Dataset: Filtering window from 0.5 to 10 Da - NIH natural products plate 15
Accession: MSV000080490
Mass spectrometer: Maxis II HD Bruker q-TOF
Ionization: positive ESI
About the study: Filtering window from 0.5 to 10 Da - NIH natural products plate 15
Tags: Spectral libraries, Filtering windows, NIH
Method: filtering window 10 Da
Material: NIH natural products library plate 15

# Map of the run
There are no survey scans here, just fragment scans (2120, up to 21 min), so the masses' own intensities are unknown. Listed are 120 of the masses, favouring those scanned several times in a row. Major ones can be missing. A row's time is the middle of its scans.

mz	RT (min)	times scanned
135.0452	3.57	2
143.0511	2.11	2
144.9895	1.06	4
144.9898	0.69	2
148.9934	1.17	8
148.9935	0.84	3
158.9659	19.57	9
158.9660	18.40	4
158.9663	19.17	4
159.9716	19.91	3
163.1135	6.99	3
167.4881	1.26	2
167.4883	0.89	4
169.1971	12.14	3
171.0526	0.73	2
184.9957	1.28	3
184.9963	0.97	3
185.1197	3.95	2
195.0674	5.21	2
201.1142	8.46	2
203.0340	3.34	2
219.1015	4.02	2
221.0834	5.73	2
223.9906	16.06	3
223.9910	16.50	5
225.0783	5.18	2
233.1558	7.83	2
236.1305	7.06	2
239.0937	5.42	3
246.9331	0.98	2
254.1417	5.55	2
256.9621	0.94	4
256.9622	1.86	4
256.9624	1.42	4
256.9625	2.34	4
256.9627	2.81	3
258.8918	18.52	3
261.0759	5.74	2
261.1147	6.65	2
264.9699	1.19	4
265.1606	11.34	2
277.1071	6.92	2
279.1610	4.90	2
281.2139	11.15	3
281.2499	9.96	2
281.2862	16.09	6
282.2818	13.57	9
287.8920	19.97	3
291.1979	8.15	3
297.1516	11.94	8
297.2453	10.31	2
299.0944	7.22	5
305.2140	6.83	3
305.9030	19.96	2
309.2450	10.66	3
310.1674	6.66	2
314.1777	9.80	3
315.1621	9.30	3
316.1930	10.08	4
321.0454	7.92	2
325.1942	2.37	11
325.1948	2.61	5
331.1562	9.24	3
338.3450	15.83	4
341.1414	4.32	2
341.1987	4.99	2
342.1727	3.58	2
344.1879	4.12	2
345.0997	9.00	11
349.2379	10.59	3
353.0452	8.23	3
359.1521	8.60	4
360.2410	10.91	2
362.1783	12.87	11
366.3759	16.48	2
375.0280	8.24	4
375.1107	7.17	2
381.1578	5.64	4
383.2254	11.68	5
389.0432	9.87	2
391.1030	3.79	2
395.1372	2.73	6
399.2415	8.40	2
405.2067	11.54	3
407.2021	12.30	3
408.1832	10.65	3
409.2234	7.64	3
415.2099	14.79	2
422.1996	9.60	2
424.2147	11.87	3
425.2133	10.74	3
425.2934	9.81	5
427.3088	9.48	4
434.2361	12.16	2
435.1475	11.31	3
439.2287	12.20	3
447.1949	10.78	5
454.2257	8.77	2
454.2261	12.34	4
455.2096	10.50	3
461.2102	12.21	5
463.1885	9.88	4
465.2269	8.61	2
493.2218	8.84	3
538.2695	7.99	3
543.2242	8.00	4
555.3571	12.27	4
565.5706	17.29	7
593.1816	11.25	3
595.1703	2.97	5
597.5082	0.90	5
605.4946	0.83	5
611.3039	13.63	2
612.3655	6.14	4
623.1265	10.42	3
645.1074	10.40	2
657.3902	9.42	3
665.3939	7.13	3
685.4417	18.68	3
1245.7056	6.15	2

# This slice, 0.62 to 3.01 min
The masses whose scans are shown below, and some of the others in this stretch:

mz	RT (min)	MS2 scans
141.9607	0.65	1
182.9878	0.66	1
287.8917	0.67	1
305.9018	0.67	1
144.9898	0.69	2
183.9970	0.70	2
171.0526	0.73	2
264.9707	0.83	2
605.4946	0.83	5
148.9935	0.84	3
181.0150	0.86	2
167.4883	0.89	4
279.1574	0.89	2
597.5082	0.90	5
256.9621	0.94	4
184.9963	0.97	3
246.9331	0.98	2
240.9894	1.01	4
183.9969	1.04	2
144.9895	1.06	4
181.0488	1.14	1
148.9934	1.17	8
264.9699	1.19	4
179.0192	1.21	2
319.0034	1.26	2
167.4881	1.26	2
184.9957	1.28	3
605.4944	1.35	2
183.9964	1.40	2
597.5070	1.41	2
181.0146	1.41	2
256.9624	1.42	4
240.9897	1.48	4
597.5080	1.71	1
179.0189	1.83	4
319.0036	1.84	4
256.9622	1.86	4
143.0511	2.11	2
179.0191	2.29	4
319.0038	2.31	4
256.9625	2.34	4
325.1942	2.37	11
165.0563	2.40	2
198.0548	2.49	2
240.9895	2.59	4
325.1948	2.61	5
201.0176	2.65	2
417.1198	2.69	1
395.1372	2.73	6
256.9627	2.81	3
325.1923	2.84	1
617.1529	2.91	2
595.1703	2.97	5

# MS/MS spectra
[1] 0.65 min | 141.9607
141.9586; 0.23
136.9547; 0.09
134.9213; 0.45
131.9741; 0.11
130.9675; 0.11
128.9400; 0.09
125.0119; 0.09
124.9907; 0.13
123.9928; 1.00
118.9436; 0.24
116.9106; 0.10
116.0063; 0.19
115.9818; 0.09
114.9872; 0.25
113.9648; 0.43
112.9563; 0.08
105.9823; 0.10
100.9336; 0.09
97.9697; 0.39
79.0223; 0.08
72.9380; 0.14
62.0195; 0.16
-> Likely inorganic or metal-containing ion.

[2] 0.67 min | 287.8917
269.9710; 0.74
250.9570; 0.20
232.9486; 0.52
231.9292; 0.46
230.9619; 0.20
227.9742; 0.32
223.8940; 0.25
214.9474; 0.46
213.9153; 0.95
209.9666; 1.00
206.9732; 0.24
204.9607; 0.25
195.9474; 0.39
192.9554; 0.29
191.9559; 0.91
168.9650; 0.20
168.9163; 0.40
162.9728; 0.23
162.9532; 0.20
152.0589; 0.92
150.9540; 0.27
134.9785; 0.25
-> Likely inorganic or metal-containing ion.

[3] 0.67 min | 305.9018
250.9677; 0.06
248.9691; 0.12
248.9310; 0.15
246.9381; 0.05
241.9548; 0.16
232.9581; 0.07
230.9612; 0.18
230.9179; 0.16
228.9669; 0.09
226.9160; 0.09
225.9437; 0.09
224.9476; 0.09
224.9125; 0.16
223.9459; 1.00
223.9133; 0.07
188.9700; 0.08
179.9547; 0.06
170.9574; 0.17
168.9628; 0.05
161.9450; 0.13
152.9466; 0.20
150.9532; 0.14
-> Likely inorganic or metal-containing ion.

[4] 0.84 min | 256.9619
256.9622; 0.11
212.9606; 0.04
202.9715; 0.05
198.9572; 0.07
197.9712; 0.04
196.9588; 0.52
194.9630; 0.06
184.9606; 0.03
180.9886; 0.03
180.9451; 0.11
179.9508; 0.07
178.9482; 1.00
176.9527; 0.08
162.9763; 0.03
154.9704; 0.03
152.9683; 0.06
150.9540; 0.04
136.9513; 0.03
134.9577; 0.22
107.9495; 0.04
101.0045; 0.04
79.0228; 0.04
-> Likely inorganic or metal-containing ion.

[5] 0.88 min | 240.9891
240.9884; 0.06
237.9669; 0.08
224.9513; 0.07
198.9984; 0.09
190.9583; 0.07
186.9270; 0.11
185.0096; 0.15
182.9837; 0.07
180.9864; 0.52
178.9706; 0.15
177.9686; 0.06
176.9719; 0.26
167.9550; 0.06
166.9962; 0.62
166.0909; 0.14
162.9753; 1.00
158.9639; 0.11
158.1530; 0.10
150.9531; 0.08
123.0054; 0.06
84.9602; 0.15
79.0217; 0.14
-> Likely inorganic or metal-containing ion.

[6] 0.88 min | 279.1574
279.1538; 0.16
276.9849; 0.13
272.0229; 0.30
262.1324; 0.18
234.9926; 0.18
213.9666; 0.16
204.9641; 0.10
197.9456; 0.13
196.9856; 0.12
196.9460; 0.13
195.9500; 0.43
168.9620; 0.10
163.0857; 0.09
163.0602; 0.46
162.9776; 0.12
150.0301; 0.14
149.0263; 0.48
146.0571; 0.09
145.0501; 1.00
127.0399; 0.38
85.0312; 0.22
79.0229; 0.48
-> Ion formula C11H23N2O6+; adduct and structure open.

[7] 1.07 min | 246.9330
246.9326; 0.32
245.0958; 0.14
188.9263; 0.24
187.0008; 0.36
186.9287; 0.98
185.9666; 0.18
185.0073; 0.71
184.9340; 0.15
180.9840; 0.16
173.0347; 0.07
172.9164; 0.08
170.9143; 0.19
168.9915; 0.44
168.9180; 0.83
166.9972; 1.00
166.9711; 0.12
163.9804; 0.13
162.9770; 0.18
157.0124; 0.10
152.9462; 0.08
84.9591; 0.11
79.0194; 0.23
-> Likely inorganic or metal-containing ion. A better scan would help confirm this.

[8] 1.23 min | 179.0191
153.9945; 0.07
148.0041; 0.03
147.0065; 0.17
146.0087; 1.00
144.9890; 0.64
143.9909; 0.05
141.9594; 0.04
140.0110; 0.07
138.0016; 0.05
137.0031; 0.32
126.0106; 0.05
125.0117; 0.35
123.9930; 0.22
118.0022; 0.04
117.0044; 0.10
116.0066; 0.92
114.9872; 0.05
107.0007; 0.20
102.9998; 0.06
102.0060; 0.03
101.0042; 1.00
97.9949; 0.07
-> Ion formula C4H12NaO2S2+; adduct and structure open. A better scan would help confirm this. Some main peaks are unassigned, so the spectrum may be mixed.

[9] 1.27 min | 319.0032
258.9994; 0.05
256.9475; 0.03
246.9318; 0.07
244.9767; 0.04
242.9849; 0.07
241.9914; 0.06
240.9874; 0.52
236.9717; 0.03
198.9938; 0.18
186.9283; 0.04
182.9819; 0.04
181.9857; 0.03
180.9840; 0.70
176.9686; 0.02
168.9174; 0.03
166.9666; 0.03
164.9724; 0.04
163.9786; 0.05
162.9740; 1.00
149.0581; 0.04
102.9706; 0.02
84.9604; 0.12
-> Likely inorganic or metal-containing ion.

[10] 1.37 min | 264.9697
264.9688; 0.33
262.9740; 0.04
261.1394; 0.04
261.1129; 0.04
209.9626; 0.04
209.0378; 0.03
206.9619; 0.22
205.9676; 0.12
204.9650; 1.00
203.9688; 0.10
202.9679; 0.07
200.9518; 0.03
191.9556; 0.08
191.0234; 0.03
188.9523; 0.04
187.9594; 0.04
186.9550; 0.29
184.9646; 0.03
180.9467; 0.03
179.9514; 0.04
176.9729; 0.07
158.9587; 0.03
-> Likely inorganic or metal-containing ion.

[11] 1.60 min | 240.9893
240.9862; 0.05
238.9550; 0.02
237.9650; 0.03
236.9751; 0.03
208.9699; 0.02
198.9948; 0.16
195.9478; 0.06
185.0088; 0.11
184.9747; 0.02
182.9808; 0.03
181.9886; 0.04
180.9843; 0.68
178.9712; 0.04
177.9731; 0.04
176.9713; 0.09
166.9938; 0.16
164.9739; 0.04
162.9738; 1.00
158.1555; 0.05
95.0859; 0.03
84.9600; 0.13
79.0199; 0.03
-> Likely inorganic or metal-containing ion.

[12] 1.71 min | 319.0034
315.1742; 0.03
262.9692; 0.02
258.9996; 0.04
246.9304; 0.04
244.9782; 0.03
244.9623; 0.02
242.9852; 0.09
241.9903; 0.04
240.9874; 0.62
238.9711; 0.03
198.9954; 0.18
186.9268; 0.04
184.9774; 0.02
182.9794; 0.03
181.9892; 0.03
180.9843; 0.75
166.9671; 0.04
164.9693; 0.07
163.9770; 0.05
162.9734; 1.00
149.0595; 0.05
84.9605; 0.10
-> Likely inorganic or metal-containing ion.

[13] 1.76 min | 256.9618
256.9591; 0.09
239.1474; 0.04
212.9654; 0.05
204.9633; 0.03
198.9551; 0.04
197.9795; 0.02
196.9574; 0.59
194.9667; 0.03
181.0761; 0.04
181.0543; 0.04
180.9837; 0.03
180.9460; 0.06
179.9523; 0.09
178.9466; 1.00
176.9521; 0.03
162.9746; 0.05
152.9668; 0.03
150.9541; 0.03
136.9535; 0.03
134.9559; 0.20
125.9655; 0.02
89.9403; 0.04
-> Likely inorganic or metal-containing ion.

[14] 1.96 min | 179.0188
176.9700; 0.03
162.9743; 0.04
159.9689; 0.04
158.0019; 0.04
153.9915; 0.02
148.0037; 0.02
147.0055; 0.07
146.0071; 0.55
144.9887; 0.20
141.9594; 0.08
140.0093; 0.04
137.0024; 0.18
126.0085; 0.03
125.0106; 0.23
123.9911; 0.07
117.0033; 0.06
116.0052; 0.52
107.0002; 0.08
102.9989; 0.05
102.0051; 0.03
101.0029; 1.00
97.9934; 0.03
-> Ion formula C4H12NaO2S2+; adduct and structure open. Another ion of the same compound would help confirm this. Some main peaks are unassigned, so the spectrum may be mixed.

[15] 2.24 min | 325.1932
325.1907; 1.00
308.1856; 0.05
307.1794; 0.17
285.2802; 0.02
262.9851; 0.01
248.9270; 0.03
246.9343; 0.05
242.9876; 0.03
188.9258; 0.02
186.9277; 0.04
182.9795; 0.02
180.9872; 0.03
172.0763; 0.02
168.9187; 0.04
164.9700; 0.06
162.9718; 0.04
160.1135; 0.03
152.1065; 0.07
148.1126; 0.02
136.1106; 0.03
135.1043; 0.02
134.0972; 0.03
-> Ion formula C20H25N2O2+; adduct and structure open. A better scan would help confirm this.

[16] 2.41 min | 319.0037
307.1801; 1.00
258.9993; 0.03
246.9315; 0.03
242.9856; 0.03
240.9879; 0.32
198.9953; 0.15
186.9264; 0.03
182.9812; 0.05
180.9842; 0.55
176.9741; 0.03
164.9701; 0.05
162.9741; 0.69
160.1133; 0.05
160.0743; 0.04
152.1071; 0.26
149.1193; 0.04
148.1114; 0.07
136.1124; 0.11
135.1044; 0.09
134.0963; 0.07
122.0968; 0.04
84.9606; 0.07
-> Likely inorganic or metal-containing ion. A better scan would help confirm this.

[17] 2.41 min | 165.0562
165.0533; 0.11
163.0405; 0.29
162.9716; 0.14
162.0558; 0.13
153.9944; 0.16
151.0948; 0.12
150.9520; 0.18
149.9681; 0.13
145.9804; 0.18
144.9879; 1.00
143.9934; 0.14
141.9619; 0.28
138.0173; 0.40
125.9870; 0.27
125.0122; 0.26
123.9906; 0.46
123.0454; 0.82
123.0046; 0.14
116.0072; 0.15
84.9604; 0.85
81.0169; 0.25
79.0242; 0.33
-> Ion formula C9H9O3+; adduct and structure open. A better scan would help confirm this. Some main peaks are unassigned, so the spectrum may be mixed.

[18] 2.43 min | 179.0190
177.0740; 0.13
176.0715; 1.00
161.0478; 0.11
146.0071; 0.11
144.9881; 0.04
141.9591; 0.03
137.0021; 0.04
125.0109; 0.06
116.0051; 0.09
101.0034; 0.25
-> Ion formula probably C4H12NaO2S2+. Another ion of the same compound would help confirm this. Some main peaks are unassigned, so the spectrum may be mixed.

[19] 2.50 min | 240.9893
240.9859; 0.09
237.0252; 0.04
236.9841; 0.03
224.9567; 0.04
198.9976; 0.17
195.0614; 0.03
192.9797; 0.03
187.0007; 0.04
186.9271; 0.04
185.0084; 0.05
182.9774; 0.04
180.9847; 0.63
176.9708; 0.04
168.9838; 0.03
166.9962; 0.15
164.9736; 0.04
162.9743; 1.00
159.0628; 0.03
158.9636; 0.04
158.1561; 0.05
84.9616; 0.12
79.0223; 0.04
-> Likely inorganic or metal-containing ion.

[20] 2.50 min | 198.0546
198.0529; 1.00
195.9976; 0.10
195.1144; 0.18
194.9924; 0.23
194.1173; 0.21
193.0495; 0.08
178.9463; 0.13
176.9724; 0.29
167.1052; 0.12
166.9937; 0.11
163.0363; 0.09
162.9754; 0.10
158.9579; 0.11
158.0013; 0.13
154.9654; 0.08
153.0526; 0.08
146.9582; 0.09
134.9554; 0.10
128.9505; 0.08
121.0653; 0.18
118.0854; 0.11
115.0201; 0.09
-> Ion formula probably C10H9NNaO2+. Another ion of the same compound would help confirm this. Some main peaks are unassigned, so the spectrum may be mixed.

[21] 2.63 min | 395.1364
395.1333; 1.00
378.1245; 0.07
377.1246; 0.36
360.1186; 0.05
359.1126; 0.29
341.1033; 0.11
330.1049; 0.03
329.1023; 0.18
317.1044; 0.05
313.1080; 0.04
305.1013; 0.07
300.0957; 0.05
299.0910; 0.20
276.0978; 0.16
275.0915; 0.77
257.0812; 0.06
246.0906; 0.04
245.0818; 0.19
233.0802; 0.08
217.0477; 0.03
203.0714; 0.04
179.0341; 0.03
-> aloesin, C19H22O9, [M+H]+, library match (level 2). SMILES CC(=O)Cc1cc(=O)c2c(C)cc(O)c(C3OC(CO)C(O)C(O)C3O)c2o1.
Peak assignments: m/z 395.1333 C19H23O9+ precursor | m/z 377.1246 C19H21O8+ loss of H2O | m/z 359.1126 C19H19O7+ loss of 2 H2O | m/z 341.1033 C19H17O6+ loss of 3 H2O | m/z 329.1023 C18H17O6+ | m/z 313.1080 C18H17O5+ | m/z 305.1013 C16H17O6+ loss of C3H6O3 | m/z 299.0910 C17H15O5+ | m/z 275.0915 C15H15O5+ | m/z 257.0812 C15H13O4+ | m/z 245.0818 C14H13O4+ | m/z 233.0802 C13H13O4+ | m/z 203.0714 C12H11O3+

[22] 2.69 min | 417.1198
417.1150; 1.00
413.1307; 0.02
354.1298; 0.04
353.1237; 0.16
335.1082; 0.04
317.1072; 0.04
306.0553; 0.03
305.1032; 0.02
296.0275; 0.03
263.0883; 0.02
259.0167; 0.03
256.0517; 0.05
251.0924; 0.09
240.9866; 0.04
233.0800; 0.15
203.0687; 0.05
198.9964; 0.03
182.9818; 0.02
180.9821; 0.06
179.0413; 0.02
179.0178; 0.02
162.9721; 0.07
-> Elutes with scan 21, and together they fit one molecule, C19H22O9, as [M+H]+ there and [M+Na]+ here. So this ion is probably C19H22NaO9+.

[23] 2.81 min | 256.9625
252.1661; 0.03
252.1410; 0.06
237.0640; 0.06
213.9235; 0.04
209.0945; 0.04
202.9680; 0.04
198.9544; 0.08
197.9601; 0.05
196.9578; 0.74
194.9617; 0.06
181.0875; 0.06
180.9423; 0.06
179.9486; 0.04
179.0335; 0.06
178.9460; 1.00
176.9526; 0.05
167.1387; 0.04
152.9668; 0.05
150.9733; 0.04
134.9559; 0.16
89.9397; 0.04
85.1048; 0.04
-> Likely inorganic or metal-containing ion.

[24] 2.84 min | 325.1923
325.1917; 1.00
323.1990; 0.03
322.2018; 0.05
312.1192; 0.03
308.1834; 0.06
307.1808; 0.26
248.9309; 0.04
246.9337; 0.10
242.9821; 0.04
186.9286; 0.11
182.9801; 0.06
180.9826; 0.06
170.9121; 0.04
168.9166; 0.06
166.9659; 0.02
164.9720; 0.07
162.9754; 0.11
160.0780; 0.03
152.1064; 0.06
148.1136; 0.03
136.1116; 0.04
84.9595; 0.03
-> Ion formula probably C20H25N2O2+. A better scan would help confirm this.

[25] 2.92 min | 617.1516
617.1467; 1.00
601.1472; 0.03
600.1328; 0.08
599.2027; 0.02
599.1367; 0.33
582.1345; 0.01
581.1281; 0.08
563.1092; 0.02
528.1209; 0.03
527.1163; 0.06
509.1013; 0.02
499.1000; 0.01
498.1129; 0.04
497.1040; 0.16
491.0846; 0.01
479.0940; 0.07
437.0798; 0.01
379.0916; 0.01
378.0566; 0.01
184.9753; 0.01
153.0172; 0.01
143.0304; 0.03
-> [M+Na]+ of C27H30O15; best candidate, uncertain: Vicenin 2, O=c1cc(-c2ccc(O)cc2)oc2c(C3OC(CO)C(O)C(O)C3O)c(O)c(C3OC(CO)C(O)C(O)C3O)c(O)c12.
Peak assignments: m/z 617.1467 C27H30NaO15+ precursor | m/z 599.1367 C27H28NaO14+ loss of H2O | m/z 527.1163 C24H24NaO12+ loss of C3H6O3 | m/z 498.1129 C23H23NaO11+• | m/z 497.1040 C23H22NaO11+ | m/z 479.0940 C23H20NaO10+
Ranked candidates for C27H30O15 [M+Na]+: Vicenin 2, O=c1cc(-c2ccc(O)cc2)oc2c(C3OC(CO)C(O)C(O)C3O)c(O)c(C3OC(CO)C(O)C(O)C3O)c(O)c12, p=0.58 | O=c1c(-c2ccc(O)cc2)coc2c(C3OC(CO)C(O)C(O)C3O)c(O)c(C3OC(CO)C(O)C(O)C3O)c(O)c12, p=0.19 | other, p=0.23

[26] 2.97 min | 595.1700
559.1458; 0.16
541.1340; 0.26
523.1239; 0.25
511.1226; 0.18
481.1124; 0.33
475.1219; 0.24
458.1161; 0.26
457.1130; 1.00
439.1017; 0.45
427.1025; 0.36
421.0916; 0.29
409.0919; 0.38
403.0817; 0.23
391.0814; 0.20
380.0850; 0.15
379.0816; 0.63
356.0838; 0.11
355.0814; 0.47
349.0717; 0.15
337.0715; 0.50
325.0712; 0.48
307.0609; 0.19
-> Comes out with scan 25, and the two masses fit one molecule, C27H30O15, as [M+Na]+ there and [M+H]+ here. C27H30O15, seen as [M+H]+. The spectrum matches Vicenin 2, O=c1cc(-c2ccc(O)cc2)oc2c(C3OC(CO)C(O)C(O)C3O)c(O)c(C3OC(CO)C(O)C(O)C3O)c(O)c12 (MSI level 2). Alternative with the same formula: 5,7-dihydroxy-3-(4-hydroxyphenyl)-6,8-bis[3,4,5-trihydroxy-6-(hydroxymethyl)oxan-2-yl]chromen-4-one (O=c1c(-c2ccc(O)cc2)coc2c(C3OC(CO)C(O)C(O)C3O)c(O)c(C3OC(CO)C(O)C(O)C3O)c(O)c12). Class: Phenylpropanoids and polyketides / Flavonoids.
Peak assignments: m/z 559.1458 C27H27O13+ loss of 2 H2O | m/z 541.1340 C27H25O12+ loss of 3 H2O | m/z 523.1239 C27H23O11+ | m/z 511.1226 C26H23O11+ | m/z 481.1124 C25H21O10+ | m/z 475.1219 C23H23O11+ | m/z 457.1130 C23H21O10+ | m/z 427.1025 C22H19O9+ | m/z 355.0814 C19H15O7+ | m/z 337.0715 C19H13O6+ | m/z 325.0712 C18H13O6+ | m/z 307.0609 C18H11O5+

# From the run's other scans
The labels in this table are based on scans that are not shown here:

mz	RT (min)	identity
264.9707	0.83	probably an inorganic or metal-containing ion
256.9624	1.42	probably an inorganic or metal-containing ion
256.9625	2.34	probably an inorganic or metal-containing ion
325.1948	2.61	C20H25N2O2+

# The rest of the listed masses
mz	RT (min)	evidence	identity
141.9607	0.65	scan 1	probably an inorganic or metal-containing ion
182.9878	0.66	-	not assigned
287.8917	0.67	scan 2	probably an inorganic or metal-containing ion
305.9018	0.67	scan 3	probably an inorganic or metal-containing ion
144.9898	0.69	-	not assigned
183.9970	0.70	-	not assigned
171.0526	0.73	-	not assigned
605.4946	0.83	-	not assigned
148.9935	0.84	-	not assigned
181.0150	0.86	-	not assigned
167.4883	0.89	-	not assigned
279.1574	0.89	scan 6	probably C11H23N2O6+
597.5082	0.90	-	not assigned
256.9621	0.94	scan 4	probably an inorganic or metal-containing ion
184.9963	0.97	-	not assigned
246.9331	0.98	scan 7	probably an inorganic or metal-containing ion
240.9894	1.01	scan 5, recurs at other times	probably an inorganic or metal-containing ion (perhaps background, or a peak's tail)
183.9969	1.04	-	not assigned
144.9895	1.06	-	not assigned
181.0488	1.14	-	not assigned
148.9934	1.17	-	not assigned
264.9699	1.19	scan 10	probably an inorganic or metal-containing ion
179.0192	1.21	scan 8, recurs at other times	probably C4H12NaO2S2+ (the spectrum may be mixed) (perhaps background, or a peak's tail)
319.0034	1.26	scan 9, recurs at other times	probably an inorganic or metal-containing ion (perhaps background, or a peak's tail)
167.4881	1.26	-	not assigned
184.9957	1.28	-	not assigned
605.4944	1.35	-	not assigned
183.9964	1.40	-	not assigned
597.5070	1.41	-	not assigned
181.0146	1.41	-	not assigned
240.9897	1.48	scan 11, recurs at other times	probably an inorganic or metal-containing ion (perhaps background, or a peak's tail)
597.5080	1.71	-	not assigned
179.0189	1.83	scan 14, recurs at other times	probably C4H12NaO2S2+ (the spectrum may be mixed) (perhaps background, or a peak's tail)
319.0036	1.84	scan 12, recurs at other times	probably an inorganic or metal-containing ion (perhaps background, or a peak's tail)
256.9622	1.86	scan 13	probably an inorganic or metal-containing ion
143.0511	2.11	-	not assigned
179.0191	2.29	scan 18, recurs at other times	tentatively C4H12NaO2S2+ (the spectrum may be mixed) (perhaps background, or a peak's tail)
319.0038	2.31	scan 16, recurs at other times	probably an inorganic or metal-containing ion (perhaps background, or a peak's tail)
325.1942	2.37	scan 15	probably C20H25N2O2+
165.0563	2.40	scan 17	probably C9H9O3+ (the spectrum may be mixed)
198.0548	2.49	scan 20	tentatively C10H9NNaO2+ (the spectrum may be mixed)
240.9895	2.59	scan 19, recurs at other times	probably an inorganic or metal-containing ion (perhaps background, or a peak's tail)
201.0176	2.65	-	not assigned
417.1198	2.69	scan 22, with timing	probably [M+Na]+ of the molecule that gives 395.1372 (putatively aloesin)
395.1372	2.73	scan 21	putatively aloesin, C19H22O9 [M+H]+
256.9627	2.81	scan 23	probably an inorganic or metal-containing ion
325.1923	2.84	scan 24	tentatively C20H25N2O2+
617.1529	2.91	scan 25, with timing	probably [M+Na]+ of the molecule that gives 595.1703 (putatively Vicenin 2 or an isomer)
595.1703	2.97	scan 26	putatively Vicenin 2 or an isomer, C27H30O15 [M+H]+

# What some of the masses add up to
- At 2.73 min, 2 masses probably come from one molecule, putatively aloesin (C19H22O9): 395.1372 [M+H]+ and 417.1198 [M+Na]+.
- At 2.97 min, 2 masses probably come from one molecule, putatively Vicenin 2 or an isomer (C27H30O15): 595.1703 [M+H]+ and 617.1529 [M+Na]+.